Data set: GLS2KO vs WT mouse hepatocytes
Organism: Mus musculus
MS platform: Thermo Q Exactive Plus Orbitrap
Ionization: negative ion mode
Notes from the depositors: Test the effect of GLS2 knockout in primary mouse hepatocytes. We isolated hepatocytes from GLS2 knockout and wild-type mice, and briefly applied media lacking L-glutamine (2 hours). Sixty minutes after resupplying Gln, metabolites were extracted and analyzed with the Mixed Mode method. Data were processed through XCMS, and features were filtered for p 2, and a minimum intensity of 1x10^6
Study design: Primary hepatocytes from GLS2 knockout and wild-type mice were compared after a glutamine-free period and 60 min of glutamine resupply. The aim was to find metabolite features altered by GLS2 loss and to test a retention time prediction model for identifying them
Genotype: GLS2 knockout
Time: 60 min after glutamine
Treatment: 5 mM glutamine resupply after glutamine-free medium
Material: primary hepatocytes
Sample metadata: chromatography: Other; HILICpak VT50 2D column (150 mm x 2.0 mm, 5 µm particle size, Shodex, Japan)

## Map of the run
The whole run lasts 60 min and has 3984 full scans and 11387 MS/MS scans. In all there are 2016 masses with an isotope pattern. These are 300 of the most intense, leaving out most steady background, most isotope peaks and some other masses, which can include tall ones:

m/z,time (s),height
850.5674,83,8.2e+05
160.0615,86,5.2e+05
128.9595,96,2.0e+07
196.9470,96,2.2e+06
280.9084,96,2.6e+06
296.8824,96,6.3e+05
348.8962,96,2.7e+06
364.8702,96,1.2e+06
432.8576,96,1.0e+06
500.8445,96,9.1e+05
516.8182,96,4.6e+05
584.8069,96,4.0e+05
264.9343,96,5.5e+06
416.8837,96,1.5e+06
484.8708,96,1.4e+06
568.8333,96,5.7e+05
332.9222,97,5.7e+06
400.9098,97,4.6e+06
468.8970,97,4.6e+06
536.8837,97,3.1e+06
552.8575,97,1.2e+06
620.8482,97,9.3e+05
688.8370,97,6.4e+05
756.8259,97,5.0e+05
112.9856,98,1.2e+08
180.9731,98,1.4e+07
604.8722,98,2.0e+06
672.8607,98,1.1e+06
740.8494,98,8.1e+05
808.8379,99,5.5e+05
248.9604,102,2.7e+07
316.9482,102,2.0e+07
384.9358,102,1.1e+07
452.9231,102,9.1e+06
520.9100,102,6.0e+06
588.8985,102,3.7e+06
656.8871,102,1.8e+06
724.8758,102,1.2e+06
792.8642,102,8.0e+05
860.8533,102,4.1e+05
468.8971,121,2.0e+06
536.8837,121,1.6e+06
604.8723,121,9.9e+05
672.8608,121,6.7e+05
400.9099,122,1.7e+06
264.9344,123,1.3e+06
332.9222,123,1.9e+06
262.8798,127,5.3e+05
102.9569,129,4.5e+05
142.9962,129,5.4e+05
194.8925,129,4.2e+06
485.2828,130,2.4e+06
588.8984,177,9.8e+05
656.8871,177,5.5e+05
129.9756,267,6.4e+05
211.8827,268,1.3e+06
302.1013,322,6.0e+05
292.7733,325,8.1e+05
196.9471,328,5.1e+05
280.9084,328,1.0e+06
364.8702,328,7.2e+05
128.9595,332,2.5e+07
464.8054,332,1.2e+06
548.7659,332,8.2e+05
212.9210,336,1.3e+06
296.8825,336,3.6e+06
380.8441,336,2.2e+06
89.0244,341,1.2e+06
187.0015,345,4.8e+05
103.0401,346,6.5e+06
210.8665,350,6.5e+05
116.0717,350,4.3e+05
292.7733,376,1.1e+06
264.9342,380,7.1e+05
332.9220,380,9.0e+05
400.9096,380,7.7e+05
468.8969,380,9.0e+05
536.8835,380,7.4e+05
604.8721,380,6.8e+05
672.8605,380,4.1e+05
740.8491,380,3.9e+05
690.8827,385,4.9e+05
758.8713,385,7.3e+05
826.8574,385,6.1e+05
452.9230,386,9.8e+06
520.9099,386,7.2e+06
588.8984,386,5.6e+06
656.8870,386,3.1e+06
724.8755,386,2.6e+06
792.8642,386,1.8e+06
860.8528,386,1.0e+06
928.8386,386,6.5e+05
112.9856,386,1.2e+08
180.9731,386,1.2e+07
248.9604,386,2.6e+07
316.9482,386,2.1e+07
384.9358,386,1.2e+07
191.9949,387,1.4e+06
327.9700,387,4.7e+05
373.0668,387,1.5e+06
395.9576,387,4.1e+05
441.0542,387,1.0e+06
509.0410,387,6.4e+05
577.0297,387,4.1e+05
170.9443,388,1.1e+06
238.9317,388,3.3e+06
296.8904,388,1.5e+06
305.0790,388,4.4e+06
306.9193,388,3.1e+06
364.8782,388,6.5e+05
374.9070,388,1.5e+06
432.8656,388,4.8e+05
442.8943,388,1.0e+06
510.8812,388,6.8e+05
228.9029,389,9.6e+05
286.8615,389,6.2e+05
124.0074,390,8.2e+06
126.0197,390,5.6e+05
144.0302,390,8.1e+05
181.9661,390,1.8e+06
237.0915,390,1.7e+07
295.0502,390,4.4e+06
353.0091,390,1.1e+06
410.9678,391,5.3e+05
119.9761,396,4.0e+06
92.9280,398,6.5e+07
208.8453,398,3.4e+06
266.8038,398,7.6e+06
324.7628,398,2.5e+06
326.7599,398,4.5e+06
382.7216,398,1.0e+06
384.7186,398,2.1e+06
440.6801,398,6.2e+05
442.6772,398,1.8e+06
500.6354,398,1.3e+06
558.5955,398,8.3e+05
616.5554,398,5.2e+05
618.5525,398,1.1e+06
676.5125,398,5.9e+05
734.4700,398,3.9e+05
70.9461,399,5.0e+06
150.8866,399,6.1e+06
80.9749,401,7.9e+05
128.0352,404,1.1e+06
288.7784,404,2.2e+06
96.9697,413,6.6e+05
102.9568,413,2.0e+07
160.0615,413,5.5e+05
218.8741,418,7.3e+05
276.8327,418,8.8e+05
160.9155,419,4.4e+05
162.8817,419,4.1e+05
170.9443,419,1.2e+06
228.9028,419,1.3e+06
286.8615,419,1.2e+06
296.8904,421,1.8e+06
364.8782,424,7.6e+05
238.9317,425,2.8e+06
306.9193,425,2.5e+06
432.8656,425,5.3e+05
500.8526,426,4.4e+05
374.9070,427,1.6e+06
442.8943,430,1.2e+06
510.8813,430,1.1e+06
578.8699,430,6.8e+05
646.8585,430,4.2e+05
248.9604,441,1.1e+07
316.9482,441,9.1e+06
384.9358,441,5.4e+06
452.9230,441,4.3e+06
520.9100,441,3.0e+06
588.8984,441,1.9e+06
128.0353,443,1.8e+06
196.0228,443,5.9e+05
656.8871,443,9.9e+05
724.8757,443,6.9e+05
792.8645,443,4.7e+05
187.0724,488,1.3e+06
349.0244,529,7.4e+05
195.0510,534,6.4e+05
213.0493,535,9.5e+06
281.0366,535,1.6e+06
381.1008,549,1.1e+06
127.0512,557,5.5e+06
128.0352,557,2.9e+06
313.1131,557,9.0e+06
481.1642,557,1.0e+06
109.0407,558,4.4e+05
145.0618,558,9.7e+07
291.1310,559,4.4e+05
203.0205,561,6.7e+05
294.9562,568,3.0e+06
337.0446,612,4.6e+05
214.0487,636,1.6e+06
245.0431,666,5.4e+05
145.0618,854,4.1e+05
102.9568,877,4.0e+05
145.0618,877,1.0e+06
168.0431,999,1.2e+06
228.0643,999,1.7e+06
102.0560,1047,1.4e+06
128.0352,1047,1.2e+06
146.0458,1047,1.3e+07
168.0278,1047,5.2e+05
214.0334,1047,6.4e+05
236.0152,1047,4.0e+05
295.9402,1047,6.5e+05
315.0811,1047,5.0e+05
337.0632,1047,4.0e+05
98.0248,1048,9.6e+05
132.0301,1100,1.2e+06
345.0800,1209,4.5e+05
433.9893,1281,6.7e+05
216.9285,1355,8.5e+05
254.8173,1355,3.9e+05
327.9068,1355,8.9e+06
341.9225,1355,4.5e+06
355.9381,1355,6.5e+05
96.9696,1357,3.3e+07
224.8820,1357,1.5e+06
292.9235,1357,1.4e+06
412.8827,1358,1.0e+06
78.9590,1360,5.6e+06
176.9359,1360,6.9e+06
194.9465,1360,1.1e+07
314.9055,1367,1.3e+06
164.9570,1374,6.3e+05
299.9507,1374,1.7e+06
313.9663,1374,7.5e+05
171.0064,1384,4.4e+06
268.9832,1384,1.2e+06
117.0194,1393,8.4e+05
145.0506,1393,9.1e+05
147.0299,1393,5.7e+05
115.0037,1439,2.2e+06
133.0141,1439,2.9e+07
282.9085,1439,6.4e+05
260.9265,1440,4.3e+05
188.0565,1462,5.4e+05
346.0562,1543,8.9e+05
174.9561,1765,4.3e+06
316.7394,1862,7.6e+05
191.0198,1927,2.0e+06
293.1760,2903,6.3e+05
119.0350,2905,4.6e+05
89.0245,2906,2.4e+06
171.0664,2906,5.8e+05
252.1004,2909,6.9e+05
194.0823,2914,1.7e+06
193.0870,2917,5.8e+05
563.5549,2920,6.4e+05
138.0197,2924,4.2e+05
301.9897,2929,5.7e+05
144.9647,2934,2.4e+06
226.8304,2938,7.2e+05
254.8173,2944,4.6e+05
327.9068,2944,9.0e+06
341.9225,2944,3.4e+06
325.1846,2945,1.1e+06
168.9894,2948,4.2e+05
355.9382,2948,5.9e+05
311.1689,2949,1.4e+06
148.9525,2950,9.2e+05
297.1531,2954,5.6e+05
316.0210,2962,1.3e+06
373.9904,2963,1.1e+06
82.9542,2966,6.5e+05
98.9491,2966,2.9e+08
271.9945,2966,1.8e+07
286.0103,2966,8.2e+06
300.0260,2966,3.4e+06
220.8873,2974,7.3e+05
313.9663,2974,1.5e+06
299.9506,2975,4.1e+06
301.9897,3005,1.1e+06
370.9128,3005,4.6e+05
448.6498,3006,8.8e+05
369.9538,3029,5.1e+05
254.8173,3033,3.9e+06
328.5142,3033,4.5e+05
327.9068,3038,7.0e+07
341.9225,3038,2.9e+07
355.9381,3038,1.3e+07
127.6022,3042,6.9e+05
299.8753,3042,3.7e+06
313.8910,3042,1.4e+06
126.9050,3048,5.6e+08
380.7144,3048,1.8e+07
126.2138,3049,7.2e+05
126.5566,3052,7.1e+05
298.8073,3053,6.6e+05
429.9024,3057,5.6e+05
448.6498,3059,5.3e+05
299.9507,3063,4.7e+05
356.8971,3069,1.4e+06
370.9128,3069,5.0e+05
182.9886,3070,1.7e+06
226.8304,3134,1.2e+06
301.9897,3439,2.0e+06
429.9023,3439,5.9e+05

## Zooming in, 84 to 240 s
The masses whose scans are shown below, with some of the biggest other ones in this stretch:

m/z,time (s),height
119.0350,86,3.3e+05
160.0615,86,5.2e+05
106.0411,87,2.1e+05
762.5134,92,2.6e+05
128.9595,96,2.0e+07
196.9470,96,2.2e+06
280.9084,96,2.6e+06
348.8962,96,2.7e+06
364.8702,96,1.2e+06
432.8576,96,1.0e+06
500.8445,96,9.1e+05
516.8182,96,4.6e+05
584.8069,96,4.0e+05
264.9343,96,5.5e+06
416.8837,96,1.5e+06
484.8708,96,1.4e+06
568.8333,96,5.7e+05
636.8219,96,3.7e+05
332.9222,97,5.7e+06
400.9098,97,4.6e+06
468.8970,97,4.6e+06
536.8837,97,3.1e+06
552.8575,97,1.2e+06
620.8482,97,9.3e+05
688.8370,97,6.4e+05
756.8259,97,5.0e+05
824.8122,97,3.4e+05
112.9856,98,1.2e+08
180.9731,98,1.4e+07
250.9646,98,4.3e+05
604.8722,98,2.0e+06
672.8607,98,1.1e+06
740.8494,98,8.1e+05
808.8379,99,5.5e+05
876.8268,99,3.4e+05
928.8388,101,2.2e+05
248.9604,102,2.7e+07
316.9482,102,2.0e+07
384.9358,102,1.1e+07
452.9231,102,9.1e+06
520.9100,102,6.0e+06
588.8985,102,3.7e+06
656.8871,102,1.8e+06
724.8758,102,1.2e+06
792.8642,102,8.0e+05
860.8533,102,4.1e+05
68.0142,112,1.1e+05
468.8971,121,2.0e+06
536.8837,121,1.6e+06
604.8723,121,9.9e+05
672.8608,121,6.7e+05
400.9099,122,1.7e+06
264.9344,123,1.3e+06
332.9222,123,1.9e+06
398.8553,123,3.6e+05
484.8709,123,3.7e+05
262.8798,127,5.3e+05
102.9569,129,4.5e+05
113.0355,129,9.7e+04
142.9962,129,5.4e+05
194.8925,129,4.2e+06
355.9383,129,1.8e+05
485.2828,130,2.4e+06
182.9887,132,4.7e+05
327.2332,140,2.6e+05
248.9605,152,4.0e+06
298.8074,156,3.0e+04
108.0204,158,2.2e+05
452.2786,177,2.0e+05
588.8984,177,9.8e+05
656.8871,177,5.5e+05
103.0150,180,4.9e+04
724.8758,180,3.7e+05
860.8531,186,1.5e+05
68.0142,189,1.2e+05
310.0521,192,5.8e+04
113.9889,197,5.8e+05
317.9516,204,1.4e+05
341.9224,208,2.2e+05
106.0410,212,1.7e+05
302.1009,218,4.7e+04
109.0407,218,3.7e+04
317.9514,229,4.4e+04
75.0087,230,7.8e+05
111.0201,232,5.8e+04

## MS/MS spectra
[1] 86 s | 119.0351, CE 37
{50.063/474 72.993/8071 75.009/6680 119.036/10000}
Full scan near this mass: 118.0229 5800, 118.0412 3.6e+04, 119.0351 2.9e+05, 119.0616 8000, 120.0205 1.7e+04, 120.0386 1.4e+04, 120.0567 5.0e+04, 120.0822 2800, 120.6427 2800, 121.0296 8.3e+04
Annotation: Ion formula C4H7O4-; adduct and structure open.
Peaks: 119.036: C4H7O4- (precursor); 75.009: C2H3O3-; 72.993: C2HO3-

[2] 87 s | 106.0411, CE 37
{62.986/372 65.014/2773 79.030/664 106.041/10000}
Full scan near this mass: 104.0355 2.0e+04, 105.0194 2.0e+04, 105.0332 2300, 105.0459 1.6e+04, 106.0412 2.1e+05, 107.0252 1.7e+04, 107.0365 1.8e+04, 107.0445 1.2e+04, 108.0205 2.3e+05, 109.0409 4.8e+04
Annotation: Ion formula C5H4N3-; adduct and structure open. Possibly formed in the source.
Peaks: 106.041: C5H4N3- (precursor); 79.030: C4H3N2-; 65.014: C3HN2-

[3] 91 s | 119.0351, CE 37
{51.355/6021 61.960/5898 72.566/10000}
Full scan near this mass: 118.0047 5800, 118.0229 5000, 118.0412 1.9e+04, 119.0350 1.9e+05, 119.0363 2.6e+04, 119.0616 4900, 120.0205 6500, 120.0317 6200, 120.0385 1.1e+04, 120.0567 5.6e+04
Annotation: Ion formula C4H7O4-; adduct and structure open. A better scan would help confirm this. Much of the strong signal is not assigned to this ion.

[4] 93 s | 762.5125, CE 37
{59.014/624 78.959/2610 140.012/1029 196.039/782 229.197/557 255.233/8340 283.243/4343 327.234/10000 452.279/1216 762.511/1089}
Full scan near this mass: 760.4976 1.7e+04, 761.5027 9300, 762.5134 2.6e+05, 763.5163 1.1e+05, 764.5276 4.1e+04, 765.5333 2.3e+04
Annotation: Lipid PE 38:6 (C43H74NO8P, [M-H]-); chains and positions are not fixed.
Peaks: 762.511: C43H73NO8P- (precursor); 327.234: C22H31O2-; 283.243: C21H31-; 255.233: C16H31O2-; 229.197: C17H25-; 196.039: C5H11NO5P-; 140.012: C2H7NO4P-; 78.959: O3P-; 59.014: C2H3O2-

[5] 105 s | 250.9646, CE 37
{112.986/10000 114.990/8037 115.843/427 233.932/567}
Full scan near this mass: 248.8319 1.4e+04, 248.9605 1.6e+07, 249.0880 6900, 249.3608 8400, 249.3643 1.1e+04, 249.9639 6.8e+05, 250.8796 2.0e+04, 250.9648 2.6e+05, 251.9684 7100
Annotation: Likely inorganic or metal-containing ion.

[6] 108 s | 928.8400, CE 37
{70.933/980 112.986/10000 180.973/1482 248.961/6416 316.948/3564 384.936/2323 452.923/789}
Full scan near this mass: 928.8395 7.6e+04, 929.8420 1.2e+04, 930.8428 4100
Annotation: Reads as salt cluster ion (C14H10O24F6Na11-).

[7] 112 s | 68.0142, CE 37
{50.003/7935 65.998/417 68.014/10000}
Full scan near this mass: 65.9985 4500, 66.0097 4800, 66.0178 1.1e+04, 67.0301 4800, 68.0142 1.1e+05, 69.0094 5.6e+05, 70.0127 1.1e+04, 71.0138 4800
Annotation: Ion C3H2NO-, likely [M-H]- of C3H3NO; structure open.
Peaks: 68.014: C3H2NO- (precursor); 50.003: C3N-

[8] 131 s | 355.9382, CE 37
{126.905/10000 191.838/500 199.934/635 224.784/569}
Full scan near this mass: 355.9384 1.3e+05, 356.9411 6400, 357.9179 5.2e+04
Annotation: Likely inorganic or metal-containing ion.

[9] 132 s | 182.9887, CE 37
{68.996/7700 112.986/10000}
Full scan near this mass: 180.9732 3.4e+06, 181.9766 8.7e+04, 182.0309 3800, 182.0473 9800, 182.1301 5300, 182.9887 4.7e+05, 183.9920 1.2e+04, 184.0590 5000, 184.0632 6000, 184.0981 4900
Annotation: Ion formula C3HF6O2-; adduct and structure open.
Peaks: 112.986: C2F3O2-; 68.996: CF3-

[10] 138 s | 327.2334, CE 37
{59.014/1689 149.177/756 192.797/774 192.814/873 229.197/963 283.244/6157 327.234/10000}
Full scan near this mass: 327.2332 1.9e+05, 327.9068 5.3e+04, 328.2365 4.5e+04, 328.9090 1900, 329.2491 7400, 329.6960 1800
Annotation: Lipid FA 22:6 (C22H32O2, [M-H]-); chains and positions are not fixed.
Peaks: 327.234: C22H31O2- (precursor); 283.244: C21H31-; 229.197: C17H25-; 59.014: C2H3O2-

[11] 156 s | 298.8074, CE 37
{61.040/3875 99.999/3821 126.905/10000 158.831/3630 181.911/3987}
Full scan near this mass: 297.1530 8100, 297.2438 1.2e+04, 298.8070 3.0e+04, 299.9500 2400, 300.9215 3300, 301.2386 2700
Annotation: Likely inorganic or metal-containing ion.

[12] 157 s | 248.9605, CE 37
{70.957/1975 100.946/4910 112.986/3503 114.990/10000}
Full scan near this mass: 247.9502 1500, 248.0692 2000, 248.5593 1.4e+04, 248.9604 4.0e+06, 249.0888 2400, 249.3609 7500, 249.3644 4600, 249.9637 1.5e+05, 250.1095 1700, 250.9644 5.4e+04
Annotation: Likely inorganic or metal-containing ion.

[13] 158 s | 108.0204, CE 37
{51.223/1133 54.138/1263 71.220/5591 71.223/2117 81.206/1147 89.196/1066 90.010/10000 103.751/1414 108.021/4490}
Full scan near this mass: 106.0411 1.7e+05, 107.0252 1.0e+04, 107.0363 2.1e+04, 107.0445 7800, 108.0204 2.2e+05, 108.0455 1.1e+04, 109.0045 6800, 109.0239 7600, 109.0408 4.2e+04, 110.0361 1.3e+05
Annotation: Best ion formula, uncertain: C4H2N3O-. Another ion of the same compound would help confirm this.

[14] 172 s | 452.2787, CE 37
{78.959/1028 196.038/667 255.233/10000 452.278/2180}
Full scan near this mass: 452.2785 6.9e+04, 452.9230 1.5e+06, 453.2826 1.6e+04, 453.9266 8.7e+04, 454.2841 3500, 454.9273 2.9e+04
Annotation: LPE 16:0, C21H44NO7P, [M-H]-; lysophosphatidylethanolamine by its class-specific fragments.
Peaks: 452.278: C21H43NO7P- (precursor); 255.233: C16H31O2-; 196.038: C5H11NO5P-; 78.959: O3P-

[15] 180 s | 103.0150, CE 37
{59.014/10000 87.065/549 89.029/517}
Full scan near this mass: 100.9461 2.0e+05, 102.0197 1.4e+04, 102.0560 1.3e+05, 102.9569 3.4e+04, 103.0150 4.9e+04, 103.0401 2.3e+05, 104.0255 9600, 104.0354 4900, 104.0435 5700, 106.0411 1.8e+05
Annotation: Ion C2H3N2O3-, likely [M-H]- of C2H4N2O3; structure open. The spectrum may be mixed.

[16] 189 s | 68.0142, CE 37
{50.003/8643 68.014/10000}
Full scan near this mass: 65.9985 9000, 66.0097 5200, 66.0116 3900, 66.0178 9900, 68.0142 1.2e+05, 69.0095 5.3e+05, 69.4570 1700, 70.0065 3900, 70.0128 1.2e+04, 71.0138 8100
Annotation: Ion C3H2NO-, likely [M-H]- of C3H3NO; structure open.
Peaks: 68.014: C3H2NO- (precursor); 50.003: C3N-

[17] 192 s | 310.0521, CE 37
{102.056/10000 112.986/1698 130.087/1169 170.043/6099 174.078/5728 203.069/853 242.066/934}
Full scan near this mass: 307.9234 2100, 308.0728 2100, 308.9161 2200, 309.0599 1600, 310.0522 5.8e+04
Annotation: Tentative formulas, best first: C8H12N3O10-, score 0.09.

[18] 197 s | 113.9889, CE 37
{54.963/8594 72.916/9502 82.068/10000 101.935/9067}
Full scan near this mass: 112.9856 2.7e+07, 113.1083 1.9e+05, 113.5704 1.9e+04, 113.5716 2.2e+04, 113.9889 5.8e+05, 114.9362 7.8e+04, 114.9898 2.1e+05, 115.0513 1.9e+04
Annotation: Likely inorganic or metal-containing ion.

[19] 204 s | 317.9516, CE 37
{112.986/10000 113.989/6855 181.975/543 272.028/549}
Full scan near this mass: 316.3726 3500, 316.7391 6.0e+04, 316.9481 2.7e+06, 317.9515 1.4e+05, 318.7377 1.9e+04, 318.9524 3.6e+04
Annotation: Likely inorganic or metal-containing ion.

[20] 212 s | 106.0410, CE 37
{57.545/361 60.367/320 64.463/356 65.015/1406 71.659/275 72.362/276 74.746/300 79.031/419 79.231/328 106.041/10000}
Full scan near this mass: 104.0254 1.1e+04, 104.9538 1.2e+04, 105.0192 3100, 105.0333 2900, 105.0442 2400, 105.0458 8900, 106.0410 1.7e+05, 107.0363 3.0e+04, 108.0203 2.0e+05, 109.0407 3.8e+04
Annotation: Ion formula C5H4N3-; adduct and structure open.

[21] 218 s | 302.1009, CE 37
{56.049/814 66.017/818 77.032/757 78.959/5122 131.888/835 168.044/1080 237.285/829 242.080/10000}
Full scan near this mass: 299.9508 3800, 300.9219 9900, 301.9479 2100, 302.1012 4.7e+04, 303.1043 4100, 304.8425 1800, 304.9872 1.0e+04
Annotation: Ion formula C9H21NO8P-; adduct and structure open.
Peaks: 242.080: C7H17NO6P-; 168.044: C4H11NO4P-; 78.959: O3P-
Candidates, with the chance of each: Glycero-3-phosphocholine, C[N+](C)(C)CCOP(=O)([O-])OCC(O)CO as [M+HCOO]- 0.28; CN(C)CCOP(=O)(O)OCC(O)CO as [M+CH3COO]- 0.09; beta-glycerylphosphocholine, C[N+](C)(C)CCOP(=O)([O-])OC(CO)CO as [M+HCOO]- 0.05; other 0.58

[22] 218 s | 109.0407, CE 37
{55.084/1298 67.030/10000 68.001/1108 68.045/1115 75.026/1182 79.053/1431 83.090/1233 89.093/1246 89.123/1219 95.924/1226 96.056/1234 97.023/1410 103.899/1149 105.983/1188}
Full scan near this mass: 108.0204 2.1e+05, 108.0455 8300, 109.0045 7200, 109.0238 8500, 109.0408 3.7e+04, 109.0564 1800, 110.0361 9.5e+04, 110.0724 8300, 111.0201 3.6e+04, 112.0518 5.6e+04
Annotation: Ion C5H5N2O-, likely [M-H]- of C5H6N2O; structure open. Much of the strong signal is not assigned to this ion.

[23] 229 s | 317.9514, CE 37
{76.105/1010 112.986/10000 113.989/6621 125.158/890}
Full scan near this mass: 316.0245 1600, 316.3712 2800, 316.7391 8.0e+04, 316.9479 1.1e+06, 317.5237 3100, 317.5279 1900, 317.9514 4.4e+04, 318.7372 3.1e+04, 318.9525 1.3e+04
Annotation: Likely inorganic or metal-containing ion. A better scan would help confirm this.

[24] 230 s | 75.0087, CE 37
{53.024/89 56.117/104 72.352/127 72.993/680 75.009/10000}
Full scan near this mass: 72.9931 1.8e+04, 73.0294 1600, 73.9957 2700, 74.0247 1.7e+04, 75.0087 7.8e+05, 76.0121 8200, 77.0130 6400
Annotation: Ion formula C2H3O3-; adduct and structure open. Possibly formed in the source.

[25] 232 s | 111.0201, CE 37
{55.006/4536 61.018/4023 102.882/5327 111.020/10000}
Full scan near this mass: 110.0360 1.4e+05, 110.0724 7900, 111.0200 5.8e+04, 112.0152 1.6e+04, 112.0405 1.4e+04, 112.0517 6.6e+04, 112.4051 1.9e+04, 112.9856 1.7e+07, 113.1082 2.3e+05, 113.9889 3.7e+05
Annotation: Ion formula C4H3N2O2-; adduct and structure open.

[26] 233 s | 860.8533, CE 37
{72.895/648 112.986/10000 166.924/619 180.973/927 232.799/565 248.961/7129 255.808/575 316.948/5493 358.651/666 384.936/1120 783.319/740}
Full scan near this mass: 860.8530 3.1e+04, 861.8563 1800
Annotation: Reads as salt cluster ion (C13H9O22F6Na10-).

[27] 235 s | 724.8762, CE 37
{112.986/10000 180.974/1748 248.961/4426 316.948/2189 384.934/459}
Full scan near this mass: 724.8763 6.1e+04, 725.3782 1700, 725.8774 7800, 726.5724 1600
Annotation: Reads as salt cluster ion (C11H7O18F6Na8-).

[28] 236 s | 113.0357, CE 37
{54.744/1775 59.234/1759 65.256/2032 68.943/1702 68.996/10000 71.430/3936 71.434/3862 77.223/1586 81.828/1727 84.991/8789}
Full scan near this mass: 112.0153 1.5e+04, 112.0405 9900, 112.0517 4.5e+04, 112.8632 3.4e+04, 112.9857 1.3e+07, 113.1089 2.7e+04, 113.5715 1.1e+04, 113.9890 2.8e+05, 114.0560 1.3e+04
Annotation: Best ion formula, uncertain: C4H5N2O2-. Much of the strong signal is not assigned to this ion. The spectrum may be mixed.

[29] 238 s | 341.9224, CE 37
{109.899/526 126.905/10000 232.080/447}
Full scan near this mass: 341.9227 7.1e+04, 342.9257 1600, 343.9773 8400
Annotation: Likely inorganic or metal-containing ion.

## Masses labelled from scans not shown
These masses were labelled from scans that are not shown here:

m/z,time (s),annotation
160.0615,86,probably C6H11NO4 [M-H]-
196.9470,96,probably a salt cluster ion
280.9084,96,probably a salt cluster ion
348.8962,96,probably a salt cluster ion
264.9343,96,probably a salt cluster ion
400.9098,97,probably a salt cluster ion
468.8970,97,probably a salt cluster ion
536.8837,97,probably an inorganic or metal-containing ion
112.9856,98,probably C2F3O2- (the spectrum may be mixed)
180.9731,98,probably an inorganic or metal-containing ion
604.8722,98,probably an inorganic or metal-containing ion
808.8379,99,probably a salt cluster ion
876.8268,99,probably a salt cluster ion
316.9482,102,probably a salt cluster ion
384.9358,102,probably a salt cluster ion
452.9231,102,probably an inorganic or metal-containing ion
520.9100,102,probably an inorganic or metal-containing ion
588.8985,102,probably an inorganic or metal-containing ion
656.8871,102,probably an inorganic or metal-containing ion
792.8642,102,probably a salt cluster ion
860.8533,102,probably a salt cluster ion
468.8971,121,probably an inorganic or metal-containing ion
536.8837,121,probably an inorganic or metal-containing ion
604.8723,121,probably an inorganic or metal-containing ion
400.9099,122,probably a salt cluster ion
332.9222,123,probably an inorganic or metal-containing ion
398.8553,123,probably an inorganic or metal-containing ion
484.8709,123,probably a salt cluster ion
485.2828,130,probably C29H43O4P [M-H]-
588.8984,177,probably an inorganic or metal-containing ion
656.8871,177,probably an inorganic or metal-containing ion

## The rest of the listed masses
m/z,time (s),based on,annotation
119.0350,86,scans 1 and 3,C4H7O4-
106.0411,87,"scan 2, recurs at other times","C5H4N3- (perhaps background, or a peak's tail)"
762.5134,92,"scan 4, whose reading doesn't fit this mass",unknown
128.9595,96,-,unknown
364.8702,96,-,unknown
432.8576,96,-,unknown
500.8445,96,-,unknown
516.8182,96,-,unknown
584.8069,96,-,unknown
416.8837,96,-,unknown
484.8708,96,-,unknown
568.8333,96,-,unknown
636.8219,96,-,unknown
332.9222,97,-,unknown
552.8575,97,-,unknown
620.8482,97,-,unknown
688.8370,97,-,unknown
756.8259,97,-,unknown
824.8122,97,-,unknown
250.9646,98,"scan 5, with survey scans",probably an isotope peak of 248.9604
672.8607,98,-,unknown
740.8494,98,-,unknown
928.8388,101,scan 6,probably a salt cluster ion
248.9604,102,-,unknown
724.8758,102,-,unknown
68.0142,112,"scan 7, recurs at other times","probably C3H3NO [M-H]- (perhaps background, or a peak's tail)"
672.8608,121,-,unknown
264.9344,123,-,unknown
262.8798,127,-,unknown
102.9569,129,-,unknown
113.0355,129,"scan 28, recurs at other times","tentatively C4H5N2O2- (the spectrum may be mixed) (perhaps background, or a peak's tail)"
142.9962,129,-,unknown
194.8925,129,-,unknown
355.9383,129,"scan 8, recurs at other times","probably an inorganic or metal-containing ion (perhaps background, or a peak's tail)"
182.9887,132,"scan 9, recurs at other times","C3HF6O2- (perhaps background, or a peak's tail)"
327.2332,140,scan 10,"FA 22:6, C22H32O2 [M-H]-"
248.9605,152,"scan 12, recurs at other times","probably an inorganic or metal-containing ion (perhaps background, or a peak's tail)"
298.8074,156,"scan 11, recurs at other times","probably an inorganic or metal-containing ion (perhaps background, or a peak's tail)"
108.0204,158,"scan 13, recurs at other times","tentatively C4H2N3O- (perhaps background, or a peak's tail)"
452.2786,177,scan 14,"LPE 16:0, C21H44NO7P [M-H]-"
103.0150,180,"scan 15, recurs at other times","probably C2H4N2O3 [M-H]- (the spectrum may be mixed) (perhaps background, or a peak's tail)"
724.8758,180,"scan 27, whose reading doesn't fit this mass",unknown
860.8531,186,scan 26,probably a salt cluster ion
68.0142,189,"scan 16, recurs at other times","probably C3H3NO [M-H]- (perhaps background, or a peak's tail)"
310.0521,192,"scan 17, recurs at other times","unknown (perhaps background, or a peak's tail)"
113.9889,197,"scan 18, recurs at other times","probably an inorganic or metal-containing ion (perhaps background, or a peak's tail)"
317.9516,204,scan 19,probably an inorganic or metal-containing ion
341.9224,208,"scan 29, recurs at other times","probably an inorganic or metal-containing ion (perhaps background, or a peak's tail)"
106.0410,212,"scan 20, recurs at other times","probably C5H4N3- (perhaps background, or a peak's tail)"
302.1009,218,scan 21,C9H21NO8P-
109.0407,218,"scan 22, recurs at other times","probably C5H6N2O [M-H]- (the spectrum may be mixed) (perhaps background, or a peak's tail)"
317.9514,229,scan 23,probably an inorganic or metal-containing ion
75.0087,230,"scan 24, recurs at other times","probably C2H3O3- (perhaps background, or a peak's tail)"
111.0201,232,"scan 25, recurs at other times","probably C4H3N2O2- (perhaps background, or a peak's tail)"